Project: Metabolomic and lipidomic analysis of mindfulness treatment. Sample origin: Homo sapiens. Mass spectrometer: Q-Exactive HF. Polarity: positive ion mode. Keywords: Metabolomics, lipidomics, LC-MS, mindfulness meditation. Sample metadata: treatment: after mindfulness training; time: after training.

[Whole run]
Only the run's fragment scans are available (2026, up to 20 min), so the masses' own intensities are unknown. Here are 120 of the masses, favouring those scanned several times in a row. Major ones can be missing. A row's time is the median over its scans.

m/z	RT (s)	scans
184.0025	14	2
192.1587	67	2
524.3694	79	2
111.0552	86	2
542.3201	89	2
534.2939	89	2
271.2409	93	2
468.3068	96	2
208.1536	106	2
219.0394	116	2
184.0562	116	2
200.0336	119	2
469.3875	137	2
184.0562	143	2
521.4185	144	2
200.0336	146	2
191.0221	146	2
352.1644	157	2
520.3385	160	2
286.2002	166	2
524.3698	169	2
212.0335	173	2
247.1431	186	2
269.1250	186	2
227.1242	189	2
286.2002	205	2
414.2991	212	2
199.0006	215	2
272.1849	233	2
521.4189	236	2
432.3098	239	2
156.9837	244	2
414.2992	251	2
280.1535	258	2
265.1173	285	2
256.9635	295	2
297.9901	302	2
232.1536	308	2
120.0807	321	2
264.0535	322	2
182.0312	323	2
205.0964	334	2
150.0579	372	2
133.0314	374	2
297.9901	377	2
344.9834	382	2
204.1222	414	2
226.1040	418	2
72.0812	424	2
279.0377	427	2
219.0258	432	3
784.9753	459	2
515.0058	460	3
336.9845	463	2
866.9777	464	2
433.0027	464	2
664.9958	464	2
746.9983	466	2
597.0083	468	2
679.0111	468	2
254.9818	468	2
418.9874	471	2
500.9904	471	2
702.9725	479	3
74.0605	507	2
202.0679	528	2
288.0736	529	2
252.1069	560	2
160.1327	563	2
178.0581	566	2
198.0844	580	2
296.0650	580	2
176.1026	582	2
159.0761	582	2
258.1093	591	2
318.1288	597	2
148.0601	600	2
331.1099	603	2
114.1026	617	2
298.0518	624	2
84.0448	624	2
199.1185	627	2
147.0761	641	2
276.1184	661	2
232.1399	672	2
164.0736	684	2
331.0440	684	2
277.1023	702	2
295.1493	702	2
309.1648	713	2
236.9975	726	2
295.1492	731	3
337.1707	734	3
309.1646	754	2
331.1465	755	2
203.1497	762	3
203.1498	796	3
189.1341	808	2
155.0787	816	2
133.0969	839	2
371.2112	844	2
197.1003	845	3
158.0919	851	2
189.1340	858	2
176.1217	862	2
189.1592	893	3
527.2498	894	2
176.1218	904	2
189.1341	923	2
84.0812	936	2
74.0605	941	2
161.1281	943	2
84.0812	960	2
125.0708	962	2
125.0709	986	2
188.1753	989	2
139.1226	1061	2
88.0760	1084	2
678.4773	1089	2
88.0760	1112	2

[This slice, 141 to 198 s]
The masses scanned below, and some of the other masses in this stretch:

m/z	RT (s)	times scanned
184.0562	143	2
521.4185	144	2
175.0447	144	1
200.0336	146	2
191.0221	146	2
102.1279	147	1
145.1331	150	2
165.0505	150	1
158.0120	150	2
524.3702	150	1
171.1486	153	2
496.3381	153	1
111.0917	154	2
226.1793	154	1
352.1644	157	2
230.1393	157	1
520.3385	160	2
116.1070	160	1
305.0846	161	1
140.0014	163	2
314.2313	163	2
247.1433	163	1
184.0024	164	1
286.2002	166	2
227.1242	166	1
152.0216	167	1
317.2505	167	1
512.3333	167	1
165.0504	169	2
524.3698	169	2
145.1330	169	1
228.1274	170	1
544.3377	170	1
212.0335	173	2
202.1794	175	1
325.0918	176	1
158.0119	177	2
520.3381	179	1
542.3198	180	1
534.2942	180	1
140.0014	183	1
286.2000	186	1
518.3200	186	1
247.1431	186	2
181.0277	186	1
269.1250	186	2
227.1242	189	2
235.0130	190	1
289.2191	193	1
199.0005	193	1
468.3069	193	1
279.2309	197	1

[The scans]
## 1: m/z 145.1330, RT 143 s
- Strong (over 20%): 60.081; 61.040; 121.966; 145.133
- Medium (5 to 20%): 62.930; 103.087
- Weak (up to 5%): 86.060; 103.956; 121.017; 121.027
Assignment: Tentatively 1,3-Dipropan-2-ylurea, CC(C)NC(=O)NC(C)C or a related isomer (C7H16N2O, [M+H]+). Estimated probability 0.63. Likely class: Organic carbonic acids and derivatives.
Candidates for C7H16N2O [M+H]+, with the chance of each:
- 1,3-Dipropan-2-ylurea, CC(C)NC(=O)NC(C)C: 40%
- something else: 60%
Peaks:
- m/z 145.133 precursor
- m/z 103.087 C4H11N2O+ (C3H6 lost)
- m/z 60.081 C3H10N+ (C4H7NO lost)

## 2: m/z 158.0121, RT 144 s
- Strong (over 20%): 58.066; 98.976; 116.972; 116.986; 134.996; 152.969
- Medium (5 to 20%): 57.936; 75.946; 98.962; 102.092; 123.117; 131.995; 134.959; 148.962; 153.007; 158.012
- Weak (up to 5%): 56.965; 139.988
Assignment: Reads as inorganic or metal-containing ion. Estimated probability 0.80.

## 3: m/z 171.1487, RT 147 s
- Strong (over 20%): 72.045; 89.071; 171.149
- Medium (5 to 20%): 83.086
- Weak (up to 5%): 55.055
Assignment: Likely formula C9H18N2O ([M+H]+, ion C9H19N2O+). Estimated probability 0.91.
Candidates for C9H18N2O [M+H]+, with the chance of each:
- 3-Cyclohexyl-1,1-dimethylurea, CN(C)C(=O)NC1CCCCC1: 28%
- something else: 72%
Peaks:
- m/z 171.149 precursor
- m/z 89.071 C3H9N2O+ (C6H10 lost)
- m/z 83.086 C6H11+ (C3H8N2O lost)
- m/z 72.045 C3H6NO+ (C6H13N lost)
- m/z 55.055 C4H7+ (C5H12N2O lost)

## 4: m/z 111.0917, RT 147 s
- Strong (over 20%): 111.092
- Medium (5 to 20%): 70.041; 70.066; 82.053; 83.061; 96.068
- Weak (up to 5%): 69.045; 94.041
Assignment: Best ion formula, uncertain: C6H11N2+. Estimated probability 0.80.
Peaks:
- m/z 111.092 precursor
- m/z 83.061 C4H7N2+ (C2H4 lost)
- m/z 70.066 C4H8N+ (C2H3N lost)
- m/z 69.045 C3H5N2+ (C3H6 lost)

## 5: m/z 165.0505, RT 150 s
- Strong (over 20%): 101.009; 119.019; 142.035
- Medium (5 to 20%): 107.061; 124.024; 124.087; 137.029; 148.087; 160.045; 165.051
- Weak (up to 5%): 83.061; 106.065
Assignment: Probably not a sample metabolite as such: magnesium adduct ion, MgC6H9N2O2+. Estimated probability 0.51.

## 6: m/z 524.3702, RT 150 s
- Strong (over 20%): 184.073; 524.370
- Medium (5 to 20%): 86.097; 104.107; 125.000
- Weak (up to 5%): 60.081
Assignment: Level 3: LPC 18:0 | C26H54NO7P | [M+H]+.
Peaks:
- m/z 524.370 precursor
- m/z 184.073 C5H15NO4P+
- m/z 125.000 C2H6O4P+
- m/z 104.107 C5H14NO+
- m/z 86.097 C5H12N+

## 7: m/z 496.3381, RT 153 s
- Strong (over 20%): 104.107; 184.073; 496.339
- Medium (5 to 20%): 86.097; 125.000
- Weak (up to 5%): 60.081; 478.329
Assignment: [M+H]+ of LPC 16:0, C24H50NO7P (rule-based lipid annotation).
Peaks:
- m/z 496.339 precursor
- m/z 478.329 C24H49NO6P+ (H2O lost)
- m/z 184.073 C5H15NO4P+
- m/z 125.000 C2H6O4P+
- m/z 104.107 C5H14NO+
- m/z 86.097 C5H12N+
- m/z 60.081 C3H10N+

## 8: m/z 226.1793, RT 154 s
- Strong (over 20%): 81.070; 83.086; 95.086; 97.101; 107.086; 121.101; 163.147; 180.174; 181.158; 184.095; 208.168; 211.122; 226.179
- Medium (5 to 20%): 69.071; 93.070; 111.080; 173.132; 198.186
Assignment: The ion is C13H24NO2+. Estimated probability 1.00.
Candidates, with the chance of each:
- 13-amino-13-oxotridecanoic acid, NC(=O)CCCCCCCCCCCC(=O)O as [M+H-H2O]+ (in silico): 9%
- azacyclotetradecane-2,14-dione, O=C1CCCCCCCCCCCC(=O)N1 as [M+H]+: 3%
- 12-(methylamino)-12-oxododecanoic acid, CNC(=O)CCCCCCCCCCC(=O)O as [M+H-H2O]+: 3%
- something else: 85%
Peaks:
- m/z 226.179 precursor
- m/z 198.186 C12H24NO+ (CO lost)
- m/z 181.158 C12H21O+ (CH3NO lost)
- m/z 180.174 C12H22N+ (CH2O2 lost)
- m/z 173.132 C13H17+ (2 H2O + NH3 lost)
- m/z 163.147 C12H19+ (CH5NO2 lost)
- m/z 121.101 C9H13+ (C4H11NO2 lost)
- m/z 111.080 C7H11O+ (C6H13NO lost)
- m/z 107.086 C8H11+ (C5H13NO2 lost)
- m/z 97.101 C7H13+ (C6H11NO2 lost)
- m/z 95.086 C7H11+ (C6H13NO2 lost)
- m/z 93.070 C7H9+ (C6H15NO2 lost)
- m/z 83.086 C6H11+ (C7H13NO2 lost)
- m/z 81.070 C6H9+ (C7H15NO2 lost)
- m/z 69.071 C5H9+ (C8H15NO2 lost)

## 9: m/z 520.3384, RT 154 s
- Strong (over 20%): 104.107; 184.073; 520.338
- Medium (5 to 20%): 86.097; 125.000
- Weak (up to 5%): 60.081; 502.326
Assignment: Fragments are those of a lysophosphatidylcholine. Mass fits LPC 18:2, C26H50NO7P, as [M+H]+.
Peaks:
- m/z 520.338 precursor
- m/z 184.073 C5H15NO4P+
- m/z 125.000 C2H6O4P+
- m/z 104.107 C5H14NO+
- m/z 86.097 C5H12N+
- m/z 60.081 C3H10N+

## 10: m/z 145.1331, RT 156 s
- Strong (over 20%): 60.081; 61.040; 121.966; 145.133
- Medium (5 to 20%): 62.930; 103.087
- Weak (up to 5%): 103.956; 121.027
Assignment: Tentatively 1,3-Dipropan-2-ylurea, CC(C)NC(=O)NC(C)C or a related isomer (C7H16N2O, [M+H]+). Estimated probability 0.63. Likely class: Organic carbonic acids and derivatives.
Candidates for C7H16N2O [M+H]+, with the chance of each:
- 1,3-Dipropan-2-ylurea, CC(C)NC(=O)NC(C)C: 40%
- something else: 60%
Peaks:
- m/z 145.133 precursor
- m/z 103.087 C4H11N2O+ (C3H6 lost)
- m/z 60.081 C3H10N+ (C4H7NO lost)

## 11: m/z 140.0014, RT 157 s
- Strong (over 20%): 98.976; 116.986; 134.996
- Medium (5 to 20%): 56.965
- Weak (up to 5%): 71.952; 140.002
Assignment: Reads as inorganic or metal-containing ion. Estimated probability 0.80.

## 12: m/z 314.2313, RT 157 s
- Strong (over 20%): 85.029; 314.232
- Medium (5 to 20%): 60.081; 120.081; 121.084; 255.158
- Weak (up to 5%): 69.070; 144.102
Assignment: Level 3: CAR 10:1 | C17H31NO4 | [M+H]+.
Peaks:
- m/z 314.232 precursor
- m/z 255.158 C14H23O4+ (C3H9N lost)
- m/z 120.081 C8H10N+
- m/z 85.029 C4H5O2+
- m/z 60.081 C3H10N+

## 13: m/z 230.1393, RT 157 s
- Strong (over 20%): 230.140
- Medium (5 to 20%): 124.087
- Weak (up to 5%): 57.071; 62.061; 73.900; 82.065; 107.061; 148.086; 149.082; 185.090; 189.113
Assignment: The ion is C12H16N5+. Estimated probability 0.94. Likely class: Diazines.
Peaks:
- m/z 230.140 precursor
- m/z 189.113 C10H13N4+ (C2H3N lost)
- m/z 149.082 C7H9N4+ (C5H7N lost)
- m/z 148.086 C8H10N3+ (C4H6N2 lost)
- m/z 124.087 C6H10N3+ (C6H6N2 lost)
- m/z 107.061 C6H7N2+ (C6H9N3 lost)
- m/z 82.065 C5H8N+ (C7H8N4 lost)
- m/z 57.071 C4H9+ (C8H7N5 lost)

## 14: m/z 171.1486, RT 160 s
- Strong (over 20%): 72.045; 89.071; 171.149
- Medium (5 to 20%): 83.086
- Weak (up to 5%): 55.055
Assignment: Likely formula C9H18N2O ([M+H]+, ion C9H19N2O+). Estimated probability 0.91.
Candidates for C9H18N2O [M+H]+, with the chance of each:
- 3-Cyclohexyl-1,1-dimethylurea, CN(C)C(=O)NC1CCCCC1: 28%
- something else: 72%
Peaks:
- m/z 171.149 precursor
- m/z 89.071 C3H9N2O+ (C6H10 lost)
- m/z 83.086 C6H11+ (C3H8N2O lost)
- m/z 72.045 C3H6NO+ (C6H13N lost)
- m/z 55.055 C4H7+ (C5H12N2O lost)

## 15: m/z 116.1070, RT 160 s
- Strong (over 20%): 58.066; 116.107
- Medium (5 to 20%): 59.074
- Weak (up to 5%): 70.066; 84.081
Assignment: The ion is C6H14NO+. Estimated probability 1.00.
Candidates for C6H14NO [M]+, with the chance of each:
- Acetonyltrimethylammonium, CC(=O)C[N+](C)(C)C: 36%
- 2-methoxyethenyl(trimethyl)azanium, COC=C[N+](C)(C)C: 4%
- trimethyl(prop-2-enoxy)azanium, C=CCO[N+](C)(C)C: 3%
- something else: 57%
Peaks:
- m/z 116.107 precursor
- m/z 84.081 C5H10N+ (CH4O lost)
- m/z 70.066 C4H8N+ (C2H6O lost)
- m/z 58.066 C3H8N+ (C3H6O lost)

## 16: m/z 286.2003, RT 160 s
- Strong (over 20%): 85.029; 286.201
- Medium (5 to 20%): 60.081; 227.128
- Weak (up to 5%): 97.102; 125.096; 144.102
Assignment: The ion is C15H28NO4+. Estimated probability 1.00. Likely class: Fatty Acyls.
Peaks:
- m/z 286.201 precursor
- m/z 227.128 C12H19O4+ (C3H9N lost)
- m/z 85.029 C4H5O2+
- m/z 60.081 C3H10N+

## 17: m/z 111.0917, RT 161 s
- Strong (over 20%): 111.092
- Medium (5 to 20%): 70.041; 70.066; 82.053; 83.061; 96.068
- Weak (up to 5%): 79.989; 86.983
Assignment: The ion is C6H11N2+. Estimated probability 1.00.
Peaks:
- m/z 111.092 precursor
- m/z 83.061 C4H7N2+ (C2H4 lost)
- m/z 70.066 C4H8N+ (C2H3N lost)

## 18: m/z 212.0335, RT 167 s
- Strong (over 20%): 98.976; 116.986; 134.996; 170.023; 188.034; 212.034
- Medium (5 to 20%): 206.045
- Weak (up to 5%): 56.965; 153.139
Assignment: Probably not a sample metabolite as such: calcium adduct ion, CaC6H10N3O3+. Estimated probability 0.81.

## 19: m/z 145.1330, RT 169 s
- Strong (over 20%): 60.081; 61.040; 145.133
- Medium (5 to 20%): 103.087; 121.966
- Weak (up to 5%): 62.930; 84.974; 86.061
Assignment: Tentatively 1,3-Dipropan-2-ylurea, CC(C)NC(=O)NC(C)C or a related isomer (C7H16N2O, [M+H]+). Estimated probability 0.63. Likely class: Organic carbonic acids and derivatives.
Candidates for C7H16N2O [M+H]+, with the chance of each:
- 1,3-Dipropan-2-ylurea, CC(C)NC(=O)NC(C)C: 40%
- something else: 60%
Peaks:
- m/z 145.133 precursor
- m/z 103.087 C4H11N2O+ (C3H6 lost)
- m/z 60.081 C3H10N+ (C4H7NO lost)

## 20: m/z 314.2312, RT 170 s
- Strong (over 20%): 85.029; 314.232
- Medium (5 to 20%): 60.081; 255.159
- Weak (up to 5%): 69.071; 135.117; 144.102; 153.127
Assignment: The ion is C17H32NO4+. Estimated probability 1.00. Likely class: Fatty Acyls.
Peaks:
- m/z 314.232 precursor
- m/z 255.159 C14H23O4+ (C3H9N lost)
- m/z 85.029 C4H5O2+
- m/z 60.081 C3H10N+

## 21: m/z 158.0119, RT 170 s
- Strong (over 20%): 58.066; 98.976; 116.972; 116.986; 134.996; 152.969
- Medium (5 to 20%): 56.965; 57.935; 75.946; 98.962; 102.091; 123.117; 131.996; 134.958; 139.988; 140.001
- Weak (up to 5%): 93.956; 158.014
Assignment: Reads as inorganic or metal-containing ion. Estimated probability 0.80.

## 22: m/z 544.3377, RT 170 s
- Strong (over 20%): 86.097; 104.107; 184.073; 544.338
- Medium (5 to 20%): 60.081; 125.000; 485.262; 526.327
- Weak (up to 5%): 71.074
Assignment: Lipid: LPC 20:4 (C28H50NO7P, [M+H]+).
Peaks:
- m/z 544.338 precursor
- m/z 184.073 C5H15NO4P+
- m/z 125.000 C2H6O4P+
- m/z 104.107 C5H14NO+
- m/z 86.097 C5H12N+
- m/z 60.081 C3H10N+

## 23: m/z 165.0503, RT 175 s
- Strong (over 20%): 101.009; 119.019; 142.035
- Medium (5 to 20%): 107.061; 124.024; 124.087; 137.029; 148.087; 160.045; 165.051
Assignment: Probably not a sample metabolite as such: magnesium adduct ion, MgC6H9N2O2+. Estimated probability 0.94.

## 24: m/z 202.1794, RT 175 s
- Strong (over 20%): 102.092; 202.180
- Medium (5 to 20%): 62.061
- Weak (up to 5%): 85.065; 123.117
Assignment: Tentatively 4-Hydroxy-1-(2-hydroxyethyl)-2,2,6,6-tetramethylpiperidine, CC1(C)CC(O)CC(C)(C)N1CCO or a related isomer (C11H23NO2, [M+H]+). Estimated probability 0.53. Likely class: Piperidines.
Candidates for C11H23NO2 [M+H]+, with the chance of each:
- 4-Hydroxy-1-(2-hydroxyethyl)-2,2,6,6-tetramethylpiperidine, CC1(C)CC(O)CC(C)(C)N1CCO: 39%
- 1-(2-hydroxyethyl)-2,2,5,6-tetramethylpiperidin-4-ol, CC1C(O)CC(C)(C)N(CCO)C1C: 4%
- 1-(2-hydroxyethyl)-2,2,5,5-tetramethylpiperidin-4-ol, CC1(C)CN(CCO)C(C)(C)CC1O: 4%
- something else: 53%
Peaks:
- m/z 202.180 precursor
- m/z 102.092 C5H12NO+ (C6H12O lost)
- m/z 85.065 C5H9O+ (C6H15NO lost)
- m/z 62.061 C2H8NO+ (C9H16O lost)

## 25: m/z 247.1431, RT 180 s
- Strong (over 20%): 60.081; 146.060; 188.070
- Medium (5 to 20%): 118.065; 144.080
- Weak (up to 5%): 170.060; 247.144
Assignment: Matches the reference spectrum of Hypaphorine. Formula C14H18N2O2, ion [M+H]+, structure C[N+](C)(C)C(Cc1c[nH]c2ccccc12)C(=O)[O-].
Peaks:
- m/z 247.144 precursor
- m/z 188.070 C11H10NO2+ (C3H9N lost)
- m/z 170.060 C11H8NO+
- m/z 146.060 C9H8NO+ (C5H11NO lost)
- m/z 144.080 C10H10N+ (C4H9NO2 lost)
- m/z 118.065 C8H8N+ (C6H11NO2 lost)
- m/z 60.081 C3H10N+ protonated trimethylamine

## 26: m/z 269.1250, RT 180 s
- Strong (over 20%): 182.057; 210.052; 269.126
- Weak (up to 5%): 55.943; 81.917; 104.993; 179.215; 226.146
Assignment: Comes out with scan 25, and together they fit one molecule, C14H18N2O2, as [M+H]+ there and [M+Na]+ here. Likely Hypaphorine, C[N+](C)(C)C(Cc1c[nH]c2ccccc12)C(=O)O (C14H18N2O2, [M+Na]+). This scan alone may not settle the call. Estimated probability 0.72.
Candidates, with the chance of each:
- Hypaphorine, C[N+](C)(C)C(Cc1c[nH]c2ccccc12)C(=O)O as [M+Na]+: 72%
- 3-(1H-indol-3-yl)-2-(propylamino)propanoic acid, CCCNC(Cc1c[nH]c2ccccc12)C(=O)O as [M+Na]+: 5%
- something else: 23%
Peaks:
- m/z 269.126 precursor
- m/z 210.052 C11H9NNaO2+ (C3H9N lost)
- m/z 182.057 C10H9NNaO+ (C4H9NO lost)

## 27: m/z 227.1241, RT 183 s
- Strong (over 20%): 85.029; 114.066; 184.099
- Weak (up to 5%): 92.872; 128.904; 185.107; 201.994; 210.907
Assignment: The ion at 114.066 would be the monomer if this is a proton-bound dimer. Small ions: 114.066 C4H8N3O+.

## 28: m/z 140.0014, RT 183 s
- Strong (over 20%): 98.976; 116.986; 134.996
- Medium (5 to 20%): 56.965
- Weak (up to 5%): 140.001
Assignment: Reads as inorganic or metal-containing ion. Estimated probability 0.80.

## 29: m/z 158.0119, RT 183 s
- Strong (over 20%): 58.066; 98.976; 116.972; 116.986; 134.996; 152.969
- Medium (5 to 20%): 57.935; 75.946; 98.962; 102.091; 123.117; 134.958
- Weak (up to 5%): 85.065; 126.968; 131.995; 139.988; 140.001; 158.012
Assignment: Reads as inorganic or metal-containing ion. Estimated probability 0.80.

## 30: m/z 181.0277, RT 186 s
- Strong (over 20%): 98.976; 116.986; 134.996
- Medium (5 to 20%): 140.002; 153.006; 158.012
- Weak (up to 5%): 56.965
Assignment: Probably not a sample metabolite as such: calcium adduct ion, CaC6H9N2O2+. Estimated probability 0.89.

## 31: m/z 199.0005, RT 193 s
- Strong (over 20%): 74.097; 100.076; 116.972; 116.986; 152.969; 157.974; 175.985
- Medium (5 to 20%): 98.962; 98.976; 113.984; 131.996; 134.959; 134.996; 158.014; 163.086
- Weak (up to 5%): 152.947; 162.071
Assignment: Reads as inorganic or metal-containing ion. Estimated probability 0.80.

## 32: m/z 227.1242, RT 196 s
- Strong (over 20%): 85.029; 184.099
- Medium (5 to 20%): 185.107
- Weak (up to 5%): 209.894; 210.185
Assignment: Best ion formula, uncertain: C8H15N6O2+. This spectrum alone may not be enough to confirm it. Some main peaks are unassigned, so the spectrum may be mixed.

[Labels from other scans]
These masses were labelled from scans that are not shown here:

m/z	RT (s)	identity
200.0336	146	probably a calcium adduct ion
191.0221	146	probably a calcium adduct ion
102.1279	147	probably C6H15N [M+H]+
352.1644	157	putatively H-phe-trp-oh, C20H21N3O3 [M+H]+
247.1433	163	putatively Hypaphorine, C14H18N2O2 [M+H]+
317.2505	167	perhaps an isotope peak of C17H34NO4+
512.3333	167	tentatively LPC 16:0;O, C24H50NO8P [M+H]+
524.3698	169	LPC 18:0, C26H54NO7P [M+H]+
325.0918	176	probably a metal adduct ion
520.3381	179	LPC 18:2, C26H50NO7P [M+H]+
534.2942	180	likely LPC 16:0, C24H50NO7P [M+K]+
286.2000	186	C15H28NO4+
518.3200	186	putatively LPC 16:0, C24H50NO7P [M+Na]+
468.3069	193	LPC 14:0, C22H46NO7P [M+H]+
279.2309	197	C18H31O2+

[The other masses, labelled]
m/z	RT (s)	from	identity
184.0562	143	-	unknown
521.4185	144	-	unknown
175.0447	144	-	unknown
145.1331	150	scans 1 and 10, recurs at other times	tentatively 1,3-Dipropan-2-ylurea or an isomer, C7H16N2O [M+H]+, usually a lab contaminant (perhaps background, or a peak's tail)
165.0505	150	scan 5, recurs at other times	probably a magnesium adduct ion (perhaps background, or a peak's tail)
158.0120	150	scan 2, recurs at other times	probably an inorganic or metal-containing ion (perhaps background, or a peak's tail)
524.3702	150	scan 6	LPC 18:0, C26H54NO7P [M+H]+
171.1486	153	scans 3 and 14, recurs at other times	probably C9H18N2O [M+H]+ (perhaps background, or a peak's tail)
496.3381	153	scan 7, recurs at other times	LPC 16:0, C24H50NO7P [M+H]+ (perhaps background, or a peak's tail)
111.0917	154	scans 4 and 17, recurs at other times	tentatively C6H11N2+ (perhaps background, or a peak's tail)
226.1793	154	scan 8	C13H24NO2+
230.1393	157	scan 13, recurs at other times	C12H16N5+ (perhaps background, or a peak's tail)
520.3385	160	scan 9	LPC 18:2, C26H50NO7P [M+H]+
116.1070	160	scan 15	C6H14NO+
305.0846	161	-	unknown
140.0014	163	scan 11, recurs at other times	probably an inorganic or metal-containing ion (perhaps background, or a peak's tail)
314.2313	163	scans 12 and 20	CAR 10:1, C17H31NO4 [M+H]+
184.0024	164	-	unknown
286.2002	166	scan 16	C15H28NO4+
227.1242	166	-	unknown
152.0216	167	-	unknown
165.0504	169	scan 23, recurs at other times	probably a magnesium adduct ion (perhaps background, or a peak's tail)
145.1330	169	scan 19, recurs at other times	tentatively 1,3-Dipropan-2-ylurea or an isomer, C7H16N2O [M+H]+, usually a lab contaminant (perhaps background, or a peak's tail)
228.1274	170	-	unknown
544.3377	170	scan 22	LPC 20:4, C28H50NO7P [M+H]+
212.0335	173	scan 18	probably a calcium adduct ion
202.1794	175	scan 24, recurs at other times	tentatively 4-Hydroxy-1-(2-hydroxyethyl)-2,2,6,6-tetramethylpiperidine or an isomer, C11H23NO2 [M+H]+, usually a lab contaminant (perhaps background, or a peak's tail)
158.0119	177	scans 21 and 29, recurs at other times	probably an inorganic or metal-containing ion (perhaps background, or a peak's tail)
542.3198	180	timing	probably [M+Na]+ of the molecule that gives 520.3381 (LPC 18:2)
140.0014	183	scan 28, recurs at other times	probably an inorganic or metal-containing ion (perhaps background, or a peak's tail)
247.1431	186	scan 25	putatively Hypaphorine, C14H18N2O2 [M+H]+
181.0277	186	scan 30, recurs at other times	probably a calcium adduct ion (perhaps background, or a peak's tail)
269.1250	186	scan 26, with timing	probably [M+Na]+ of the molecule that gives 247.1431 (putatively Hypaphorine)
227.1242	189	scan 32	tentatively C8H15N6O2+ (the spectrum may be mixed)
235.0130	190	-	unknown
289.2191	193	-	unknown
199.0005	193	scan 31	probably an inorganic or metal-containing ion

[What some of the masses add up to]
- At 179 s, 2 masses probably come from one molecule, LPC 18:2 (C26H50NO7P): 520.3381 [M+H]+ and 542.3198 [M+Na]+.
- At 186 s, 2 masses probably come from one molecule, putatively Hypaphorine (C14H18N2O2): 247.1431 [M+H]+ and 269.1250 [M+Na]+.